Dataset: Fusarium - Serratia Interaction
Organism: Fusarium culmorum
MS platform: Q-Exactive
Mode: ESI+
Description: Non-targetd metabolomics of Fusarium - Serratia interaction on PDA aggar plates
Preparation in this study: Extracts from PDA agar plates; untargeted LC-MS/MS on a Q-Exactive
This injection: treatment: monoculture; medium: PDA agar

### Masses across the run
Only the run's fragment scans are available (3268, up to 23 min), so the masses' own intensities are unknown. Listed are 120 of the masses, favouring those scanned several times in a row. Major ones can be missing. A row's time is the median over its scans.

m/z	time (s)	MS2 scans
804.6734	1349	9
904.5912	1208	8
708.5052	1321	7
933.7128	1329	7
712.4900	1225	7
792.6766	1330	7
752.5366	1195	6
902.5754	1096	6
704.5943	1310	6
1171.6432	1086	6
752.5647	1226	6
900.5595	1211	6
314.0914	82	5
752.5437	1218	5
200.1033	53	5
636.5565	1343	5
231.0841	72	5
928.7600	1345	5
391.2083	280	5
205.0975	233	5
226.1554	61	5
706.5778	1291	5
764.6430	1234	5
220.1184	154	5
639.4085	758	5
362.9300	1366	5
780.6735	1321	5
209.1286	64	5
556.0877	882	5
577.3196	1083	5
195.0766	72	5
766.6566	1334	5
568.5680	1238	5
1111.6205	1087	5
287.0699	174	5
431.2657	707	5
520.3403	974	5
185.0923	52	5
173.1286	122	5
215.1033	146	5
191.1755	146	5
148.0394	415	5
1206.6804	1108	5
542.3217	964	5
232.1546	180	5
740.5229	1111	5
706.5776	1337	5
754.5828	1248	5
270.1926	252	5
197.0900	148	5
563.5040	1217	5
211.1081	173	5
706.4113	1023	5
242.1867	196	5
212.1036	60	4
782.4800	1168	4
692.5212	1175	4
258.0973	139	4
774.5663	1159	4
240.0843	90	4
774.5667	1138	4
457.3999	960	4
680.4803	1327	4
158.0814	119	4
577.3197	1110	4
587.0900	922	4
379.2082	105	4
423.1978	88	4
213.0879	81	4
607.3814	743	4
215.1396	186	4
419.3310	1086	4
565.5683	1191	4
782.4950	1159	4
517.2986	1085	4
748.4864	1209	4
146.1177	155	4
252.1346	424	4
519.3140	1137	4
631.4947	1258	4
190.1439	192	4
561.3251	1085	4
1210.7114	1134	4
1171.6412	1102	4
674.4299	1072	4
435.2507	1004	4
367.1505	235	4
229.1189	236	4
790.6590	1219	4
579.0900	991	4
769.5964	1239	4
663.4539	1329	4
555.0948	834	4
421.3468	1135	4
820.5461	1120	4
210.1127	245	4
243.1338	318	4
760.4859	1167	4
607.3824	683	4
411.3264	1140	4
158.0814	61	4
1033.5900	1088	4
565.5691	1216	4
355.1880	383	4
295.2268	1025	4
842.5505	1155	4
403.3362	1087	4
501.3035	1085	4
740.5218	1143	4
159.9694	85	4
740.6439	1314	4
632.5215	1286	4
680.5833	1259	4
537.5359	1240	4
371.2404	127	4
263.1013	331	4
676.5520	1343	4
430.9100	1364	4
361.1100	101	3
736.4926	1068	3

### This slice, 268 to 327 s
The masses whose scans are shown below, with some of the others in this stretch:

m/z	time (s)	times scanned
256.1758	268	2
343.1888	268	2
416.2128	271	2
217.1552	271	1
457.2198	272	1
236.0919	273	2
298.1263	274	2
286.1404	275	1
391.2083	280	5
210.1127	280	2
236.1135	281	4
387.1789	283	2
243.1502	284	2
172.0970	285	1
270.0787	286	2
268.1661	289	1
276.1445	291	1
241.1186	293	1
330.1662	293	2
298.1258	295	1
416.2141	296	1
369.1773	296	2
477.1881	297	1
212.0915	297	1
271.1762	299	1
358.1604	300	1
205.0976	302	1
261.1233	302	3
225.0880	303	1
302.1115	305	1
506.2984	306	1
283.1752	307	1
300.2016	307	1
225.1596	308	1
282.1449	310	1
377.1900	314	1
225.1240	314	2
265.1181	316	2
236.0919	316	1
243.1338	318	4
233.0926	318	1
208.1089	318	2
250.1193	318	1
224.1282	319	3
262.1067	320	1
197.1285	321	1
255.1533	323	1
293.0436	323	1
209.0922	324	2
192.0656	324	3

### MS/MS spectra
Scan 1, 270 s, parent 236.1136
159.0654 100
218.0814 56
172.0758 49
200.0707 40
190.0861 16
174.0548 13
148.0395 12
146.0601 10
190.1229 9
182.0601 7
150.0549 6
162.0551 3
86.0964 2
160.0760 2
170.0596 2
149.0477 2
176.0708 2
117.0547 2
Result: The ion is C9H18NO6+. This scan alone may not settle the call.

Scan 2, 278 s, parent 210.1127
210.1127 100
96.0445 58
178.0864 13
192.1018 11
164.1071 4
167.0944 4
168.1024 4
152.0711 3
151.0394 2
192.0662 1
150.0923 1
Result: Likely formula C11H15NO3 ([M+H]+, ion C11H16NO3+).
Candidates for C11H15NO3 [M+H]+, with the chance of each: CCC(C)C(C(=O)O)n1ccccc1=O (in silico) 0.05; 4-methyl-2-(2-oxo-1-pyridinyl)pentanoic acid, CC(C)CC(C(=O)O)n1ccccc1=O 0.05; not listed 0.90
Peaks: 210.1127 = C11H16NO3+ precursor; 192.1018 = C11H14NO2+ (H2O lost); 178.0864 = C10H12NO2+ (CH4O lost); 168.1024 = C9H14NO2+ (C2H2O lost); 164.1071 = C10H14NO+ (CH2O2 lost); 152.0711 = C8H10NO2+ (C3H6O lost); 96.0445 = C5H6NO+ (C6H10O2 lost)

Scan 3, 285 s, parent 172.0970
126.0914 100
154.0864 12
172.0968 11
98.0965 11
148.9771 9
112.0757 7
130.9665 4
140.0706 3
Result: Likely formula C8H13NO3 ([M+H]+, ion C8H14NO3+).
Peaks: 172.0968 = C8H14NO3+ precursor; 154.0864 = C8H12NO2+ (H2O lost); 126.0914 = C7H12NO+ (CH2O2 lost); 112.0757 = C6H10NO+ (C2H4O2 lost); 98.0965 = C6H12N+ (C2H2O3 lost)

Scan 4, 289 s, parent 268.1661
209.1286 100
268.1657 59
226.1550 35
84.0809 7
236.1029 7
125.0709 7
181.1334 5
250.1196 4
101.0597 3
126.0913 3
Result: Likely formula C13H21N3O3 ([M+H]+, ion C13H22N3O3+). Class: Carboxylic acids and derivatives.
Candidates for C13H21N3O3 [M+H]+, with the chance of each: CC(=O)NCCCCC1NC(=O)C2CCCN2C1=O (in silico) 0.21; not listed 0.79
Peaks: 268.1657 = C13H22N3O3+ precursor; 226.1550 = C11H20N3O2+ (C2H2O lost); 209.1286 = C11H17N2O2+ (C2H5NO lost); 181.1334 = C10H17N2O+ (C3H5NO2 lost); 125.0709 = C6H9N2O+ (C7H13NO2 lost); 84.0809 = C5H10N+ (C8H12N2O3 lost)

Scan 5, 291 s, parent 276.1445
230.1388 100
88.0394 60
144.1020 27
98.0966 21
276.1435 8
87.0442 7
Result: Likely formula C12H21NO6 ([M+H]+, ion C12H22NO6+). Class: Carboxylic acids and derivatives.
Peaks: 276.1435 = C12H22NO6+ precursor; 230.1388 = C11H20NO4+ (CH2O2 lost); 144.1020 = C7H14NO2+ (C5H8O4 lost); 98.0966 = C6H12N+ (C6H10O6 lost); 88.0394 = C3H6NO2+ (C9H16O4 lost); 87.0442 = C4H7O2+ (C8H15NO4 lost)

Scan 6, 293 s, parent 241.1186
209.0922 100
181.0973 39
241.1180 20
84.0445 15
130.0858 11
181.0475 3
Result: Likely formula C11H16N2O4 ([M+H]+, ion C11H17N2O4+).
Peaks: 241.1180 = C11H17N2O4+ precursor; 209.0922 = C10H13N2O3+ (CH4O lost); 181.0973 = C9H13N2O2+ (C2H4O2 lost); 130.0858 = C6H12NO2+ (C5H5NO2 lost); 84.0445 = C4H6NO+ (C7H11NO3 lost)

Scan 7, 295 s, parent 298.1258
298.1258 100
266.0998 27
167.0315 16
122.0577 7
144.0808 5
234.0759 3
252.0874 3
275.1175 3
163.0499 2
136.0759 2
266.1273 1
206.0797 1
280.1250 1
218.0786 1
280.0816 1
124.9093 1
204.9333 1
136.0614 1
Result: Elutes with scan 5, and together they fit one molecule, C12H21NO6, as [M+H]+ there and [M+Na]+ here. That would make the ion C12H21NNaO6+.
Peaks: 298.1258 = C12H21NNaO6+ precursor; 266.0998 = C11H17NNaO5+ (CH4O lost); 206.0797 = C9H13NNaO3+ (C3H8O3 lost); 167.0315 = C6H8NaO4+ (C6H13NO2 lost); 144.0808 = C10H10N+; 136.0759 = C8H10NO+; 122.0577 = C5H9NNaO+ (C7H12O5 lost)

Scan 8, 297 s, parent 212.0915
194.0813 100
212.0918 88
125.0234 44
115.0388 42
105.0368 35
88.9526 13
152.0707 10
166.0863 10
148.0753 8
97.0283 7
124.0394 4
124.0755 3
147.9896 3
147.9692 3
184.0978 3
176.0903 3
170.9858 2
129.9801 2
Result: The ion is C10H14NO4+.
Peaks: 212.0918 = C10H14NO4+ precursor; 194.0813 = C10H12NO3+ (H2O lost); 166.0863 = C9H12NO2+ (CH2O2 lost); 152.0707 = C8H10NO2+ (C2H4O2 lost); 148.0753 = C9H10NO+ (CH2O2 + H2O lost); 125.0234 = C6H5O3+ (C4H9NO lost); 124.0394 = C6H6NO2+ (C4H8O2 lost); 115.0388 = C5H7O3+ (C5H7NO lost); 97.0283 = C5H5O2+ (C5H9NO2 lost)

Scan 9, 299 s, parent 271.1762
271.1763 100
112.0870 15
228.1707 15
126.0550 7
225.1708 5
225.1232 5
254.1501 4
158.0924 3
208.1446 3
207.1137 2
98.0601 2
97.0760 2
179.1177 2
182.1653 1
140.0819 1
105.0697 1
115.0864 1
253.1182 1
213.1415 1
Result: Likely formula C12H22N4O3 ([M+H]+, ion C12H23N4O3+).
Peaks: 271.1763 = C12H23N4O3+ precursor; 254.1501 = C12H20N3O3+ (NH3 lost); 228.1707 = C11H22N3O2+ (HNCO lost); 225.1708 = C11H21N4O+ (CH2O2 lost); 225.1232 = C11H17N2O3+ (CH6N2 lost); 208.1446 = C11H18N3O+ (CH5NO2 lost); 207.1137 = C11H15N2O2+; 182.1653 = C10H20N3+ (C2H3NO3 lost); 179.1177 = C10H15N2O+ (C2H8N2O2 lost); 158.0924 = C6H12N3O2+ (C6H11NO lost); 140.0819 = C6H10N3O+ (C6H13NO2 lost); 126.0550 = C6H8NO2+ (C6H15N3O lost); 115.0864 = C5H11N2O+ (C7H12N2O2 lost); 112.0870 = C5H10N3+ (C7H13NO3 lost); 105.0697 = C8H9+ (C4H14N4O3 lost); 98.0601 = C5H8NO+ (C7H15N3O2 lost); 97.0760 = C5H9N2+ (C7H14N2O3 lost)

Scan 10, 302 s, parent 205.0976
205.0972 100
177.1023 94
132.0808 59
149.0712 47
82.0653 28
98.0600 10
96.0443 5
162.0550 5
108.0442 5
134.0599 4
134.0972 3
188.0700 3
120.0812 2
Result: The ion is C11H13N2O2+.
Peaks: 205.0972 = C11H13N2O2+ precursor; 177.1023 = C10H13N2O+ (CO lost); 162.0550 = C9H8NO2+ (C2H5N lost); 149.0712 = C8H9N2O+ (C3H4O lost); 132.0808 = C9H10N+ (C2H3NO2 lost); 108.0442 = C6H6NO+ (C5H7NO lost); 98.0600 = C5H8NO+ (C6H5NO lost); 96.0443 = C5H6NO+ (C6H7NO lost); 82.0653 = C5H8N+ (C6H5NO2 lost)

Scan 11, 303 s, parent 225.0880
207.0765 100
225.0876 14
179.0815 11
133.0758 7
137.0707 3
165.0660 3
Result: Likely formula C10H12N2O4 ([M+H]+, ion C10H13N2O4+).
Candidates for C10H12N2O4 [M+H]+, with the chance of each: 3-[5-(2-carboxyethyl)pyrazin-2-yl]propanoic acid, O=C(O)CCc1cnc(CCC(=O)O)cn1 0.28; not listed 0.72
Peaks: 225.0876 = C10H13N2O4+ precursor; 207.0765 = C10H11N2O3+ (H2O lost); 179.0815 = C9H11N2O2+ (CH2O2 lost); 133.0758 = C8H9N2+ (C2H4O4 lost)

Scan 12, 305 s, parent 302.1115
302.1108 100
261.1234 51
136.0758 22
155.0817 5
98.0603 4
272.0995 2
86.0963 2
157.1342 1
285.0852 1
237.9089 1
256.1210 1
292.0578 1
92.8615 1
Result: By mass alone: 155.0817 C7H11N2O2+, 136.0758 C8H10NO+, 98.0603 C5H8NO+. Often a marker: 136.0758 (tyrosine immonium); isomers are possible. No confident formula. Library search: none.

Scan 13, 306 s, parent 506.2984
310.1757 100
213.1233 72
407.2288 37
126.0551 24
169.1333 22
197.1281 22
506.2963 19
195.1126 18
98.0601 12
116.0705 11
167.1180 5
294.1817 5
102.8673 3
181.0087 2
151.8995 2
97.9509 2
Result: Likely formula C25H39N5O6 ([M+H]+, ion C25H40N5O6+). Class: Polypeptides.
Candidates for C25H39N5O6 [M+H]+, with the chance of each: CC(C)C(N)C(=O)N1CCCC1C(=O)N1CCCC1C(=O)N1CCCC1C(=O)N1CCCC1C(=O)O (in silico) 0.20; not listed 0.80
Peaks: 506.2963 = C25H40N5O6+ precursor; 407.2288 = C20H31N4O5+ (C5H9NO lost); 310.1757 = C15H24N3O4+ (C10H16N2O2 lost); 294.1817 = C15H24N3O3+; 213.1233 = C10H17N2O3+; 197.1281 = C10H17N2O2+; 195.1126 = C10H15N2O2+; 169.1333 = C9H17N2O+; 167.1180 = C9H15N2O+; 126.0551 = C6H8NO2+; 116.0705 = C5H10NO2+; 98.0601 = C5H8NO+

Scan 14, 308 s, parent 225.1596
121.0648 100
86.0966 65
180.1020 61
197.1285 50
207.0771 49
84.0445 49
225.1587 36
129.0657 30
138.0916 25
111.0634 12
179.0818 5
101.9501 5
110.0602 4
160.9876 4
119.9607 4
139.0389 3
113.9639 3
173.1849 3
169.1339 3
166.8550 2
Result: The ion is C12H21N2O2+.
Peaks: 225.1587 = C12H21N2O2+ precursor; 197.1285 = C10H17N2O2+ (C2H4 lost); 180.1020 = C10H14NO2+ (C2H7N lost); 138.0916 = C8H12NO+ (C4H9NO lost); 129.0657 = C5H9N2O2+ (C7H12 lost); 121.0648 = C8H9O+ (C4H12N2O lost); 110.0602 = C6H8NO+ (C6H13NO lost); 86.0966 = C5H12N+ (C7H9NO2 lost); 84.0445 = C4H6NO+ (C8H15NO lost)

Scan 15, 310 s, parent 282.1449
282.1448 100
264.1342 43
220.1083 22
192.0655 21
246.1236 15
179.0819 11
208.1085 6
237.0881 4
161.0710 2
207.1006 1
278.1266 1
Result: The ion is C13H20N3O4+.
Peaks: 282.1448 = C13H20N3O4+ precursor; 264.1342 = C13H18N3O3+ (H2O lost); 246.1236 = C13H16N3O2+ (2 H2O lost); 237.0881 = C11H13N2O4+ (C2H7N lost); 220.1083 = C11H14N3O2+ (C2H6O2 lost); 208.1085 = C10H14N3O2+ (C3H6O2 lost); 192.0655 = C10H10NO3+ (C3H10N2O lost); 179.0819 = C9H11N2O2+ (C4H9NO2 lost); 161.0710 = C9H9N2O+ (C4H11NO3 lost)

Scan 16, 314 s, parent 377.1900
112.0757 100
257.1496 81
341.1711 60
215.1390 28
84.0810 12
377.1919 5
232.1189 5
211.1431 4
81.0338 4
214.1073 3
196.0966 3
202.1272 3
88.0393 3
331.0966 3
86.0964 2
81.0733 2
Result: Tentative composition C16H29N2O8+. This scan alone may not settle the call.
Peaks: 377.1919 = C16H29N2O8+ precursor; 341.1711 = C16H25N2O6+ (2 H2O lost); 257.1496 = C12H21N2O4+ (C4H8O4 lost); 232.1189 = C10H18NO5+ (C6H11NO3 lost); 215.1390 = C10H19N2O3+ (C6H10O5 lost); 112.0757 = C6H10NO+; 84.0810 = C5H10N+

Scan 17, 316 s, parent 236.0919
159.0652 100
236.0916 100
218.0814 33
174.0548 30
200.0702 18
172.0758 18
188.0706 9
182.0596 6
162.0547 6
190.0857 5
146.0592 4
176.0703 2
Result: Likely formula C12H13NO4 ([M+H]+, ion C12H14NO4+).
Peaks: 236.0916 = C12H14NO4+ precursor; 218.0814 = C12H12NO3+ (H2O lost); 200.0702 = C12H10NO2+ (2 H2O lost); 190.0857 = C11H12NO2+ (CH2O2 lost); 188.0706 = C11H10NO2+ (CH4O2 lost); 182.0596 = C12H8NO+ (3 H2O lost); 174.0548 = C10H8NO2+ (C2H6O2 lost); 172.0758 = C11H10NO+ (CH2O2 + H2O lost); 162.0547 = C9H8NO2+ (C3H6O2 lost); 159.0652 = C7H11O4+ (C5H3N lost); 146.0592 = C9H8NO+ (C3H6O3 lost)

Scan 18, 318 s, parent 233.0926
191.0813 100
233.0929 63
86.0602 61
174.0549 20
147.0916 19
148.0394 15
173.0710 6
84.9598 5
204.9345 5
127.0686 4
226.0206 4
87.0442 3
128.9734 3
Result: Tentative composition C12H13N2O3+.
Peaks: 233.0929 = C12H13N2O3+ precursor; 191.0813 = C10H11N2O2+ (C2H2O lost); 174.0549 = C10H8NO2+ (C2H5NO lost); 173.0710 = C10H9N2O+ (C2H4O2 lost); 148.0394 = C8H6NO2+ (C4H7NO lost); 147.0916 = C9H11N2+ (C3H2O3 lost); 86.0602 = C4H8NO+ (C8H5NO2 lost)

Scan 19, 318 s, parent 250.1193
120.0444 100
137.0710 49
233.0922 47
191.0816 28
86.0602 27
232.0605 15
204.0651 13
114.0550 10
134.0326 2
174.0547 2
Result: Likely 2-[[(2S)-2-acetamidopropanoyl]amino]benzamide, CC(=O)NC(C)C(=O)Nc1ccccc1C(N)=O (C12H15N3O3, [M+H]+). Class: Benzene and substituted derivatives.
Candidates for C12H15N3O3 [M+H]+, with the chance of each: 2-[[(2S)-2-acetamidopropanoyl]amino]benzamide, CC(=O)NC(C)C(=O)Nc1ccccc1C(N)=O 0.71; not listed 0.29
Peaks: 233.0922 = C12H13N2O3+ (NH3 lost); 204.0651 = C11H10NO3+ (CH6N2 lost); 191.0816 = C10H11N2O2+ (C2H5NO lost); 137.0710 = C7H9N2O+ (C5H7NO2 lost); 120.0444 = C7H6NO+ (C5H10N2O2 lost); 114.0550 = C5H8NO2+ (C7H8N2O lost); 86.0602 = C4H8NO+ (C8H8N2O2 lost)

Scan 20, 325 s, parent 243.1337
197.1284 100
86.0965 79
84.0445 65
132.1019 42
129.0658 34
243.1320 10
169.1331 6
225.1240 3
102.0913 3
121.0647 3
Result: The ion is C11H19N2O4+. Class: Carboxylic acids and derivatives.
Peaks: 243.1320 = C11H19N2O4+ precursor; 197.1284 = C10H17N2O2+ (CH2O2 lost); 169.1331 = C9H17N2O+ (C2H2O3 lost); 132.1019 = C6H14NO2+ (C5H5NO2 lost); 129.0658 = C5H9N2O2+ (C6H10O2 lost); 86.0965 = C5H12N+ (C6H7NO4 lost); 84.0445 = C4H6NO+ (C7H13NO3 lost)

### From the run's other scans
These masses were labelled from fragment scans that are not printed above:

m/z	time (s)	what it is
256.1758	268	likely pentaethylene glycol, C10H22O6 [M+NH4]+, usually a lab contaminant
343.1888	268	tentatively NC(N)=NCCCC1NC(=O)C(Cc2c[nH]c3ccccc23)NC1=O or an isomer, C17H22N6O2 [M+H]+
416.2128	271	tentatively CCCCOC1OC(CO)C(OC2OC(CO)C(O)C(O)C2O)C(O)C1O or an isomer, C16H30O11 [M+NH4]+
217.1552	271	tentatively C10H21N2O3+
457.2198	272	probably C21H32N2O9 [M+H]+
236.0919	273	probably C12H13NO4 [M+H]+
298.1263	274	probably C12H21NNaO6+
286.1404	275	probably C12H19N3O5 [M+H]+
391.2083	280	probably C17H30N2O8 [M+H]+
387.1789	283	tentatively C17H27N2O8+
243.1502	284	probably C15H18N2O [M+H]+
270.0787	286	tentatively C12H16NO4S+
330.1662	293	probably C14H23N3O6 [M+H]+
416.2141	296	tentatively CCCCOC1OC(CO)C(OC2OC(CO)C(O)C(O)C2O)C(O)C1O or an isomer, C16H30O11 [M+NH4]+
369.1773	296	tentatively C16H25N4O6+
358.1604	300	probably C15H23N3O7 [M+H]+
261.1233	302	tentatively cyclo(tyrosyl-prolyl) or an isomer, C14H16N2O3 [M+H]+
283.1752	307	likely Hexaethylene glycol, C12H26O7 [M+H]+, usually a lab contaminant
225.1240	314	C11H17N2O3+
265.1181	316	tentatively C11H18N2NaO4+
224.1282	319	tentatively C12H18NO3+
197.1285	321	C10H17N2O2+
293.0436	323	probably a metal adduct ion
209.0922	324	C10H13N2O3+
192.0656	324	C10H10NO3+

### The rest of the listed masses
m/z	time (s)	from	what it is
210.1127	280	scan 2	probably C11H15NO3 [M+H]+
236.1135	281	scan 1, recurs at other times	probably C9H18NO6+ (perhaps background, or a peak's tail)
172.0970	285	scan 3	probably C8H13NO3 [M+H]+
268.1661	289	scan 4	probably C13H21N3O3 [M+H]+
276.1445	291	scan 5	probably C12H21NO6 [M+H]+
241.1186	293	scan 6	probably C11H16N2O4 [M+H]+
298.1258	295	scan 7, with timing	probably [M+Na]+ of the molecule that gives 276.1445 (C12H21NO6)
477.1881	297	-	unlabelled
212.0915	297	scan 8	C10H14NO4+
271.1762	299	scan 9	probably C12H22N4O3 [M+H]+
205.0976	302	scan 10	C11H13N2O2+
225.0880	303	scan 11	probably C10H12N2O4 [M+H]+
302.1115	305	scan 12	unlabelled
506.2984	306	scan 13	probably C25H39N5O6 [M+H]+
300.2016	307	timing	probably [M+NH4]+ of the molecule that gives 283.1752 (likely Hexaethylene glycol), usually a lab contaminant
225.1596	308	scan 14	C12H21N2O2+
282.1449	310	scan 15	C13H20N3O4+
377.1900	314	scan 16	tentatively C16H29N2O8+
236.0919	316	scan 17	probably C12H13NO4 [M+H]+
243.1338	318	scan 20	C11H19N2O4+
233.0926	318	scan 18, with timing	probably [M+H-NH3]+ of the molecule that gives 250.1193 (C12H15N3O3)
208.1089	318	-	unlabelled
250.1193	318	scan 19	likely 2-[[(2S)-2-acetamidopropanoyl]amino]benzamide, C12H15N3O3 [M+H]+
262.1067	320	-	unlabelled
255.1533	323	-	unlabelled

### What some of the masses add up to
- At 291 s, 2 masses probably come from one molecule, C12H21NO6: 276.1445 [M+H]+ and 298.1258 [M+Na]+.
- At 307 s, 2 masses probably come from one molecule, likely Hexaethylene glycol (C12H26O7), usually a lab contaminant: 283.1752 [M+H]+ and 300.2016 [M+NH4]+.
- At 318 s, 2 masses probably come from one molecule, likely 2-[[(2S)-2-acetamidopropanoyl]amino]benzamide (C12H15N3O3): 250.1193 [M+H]+ and 233.0926 [M+H-NH3]+.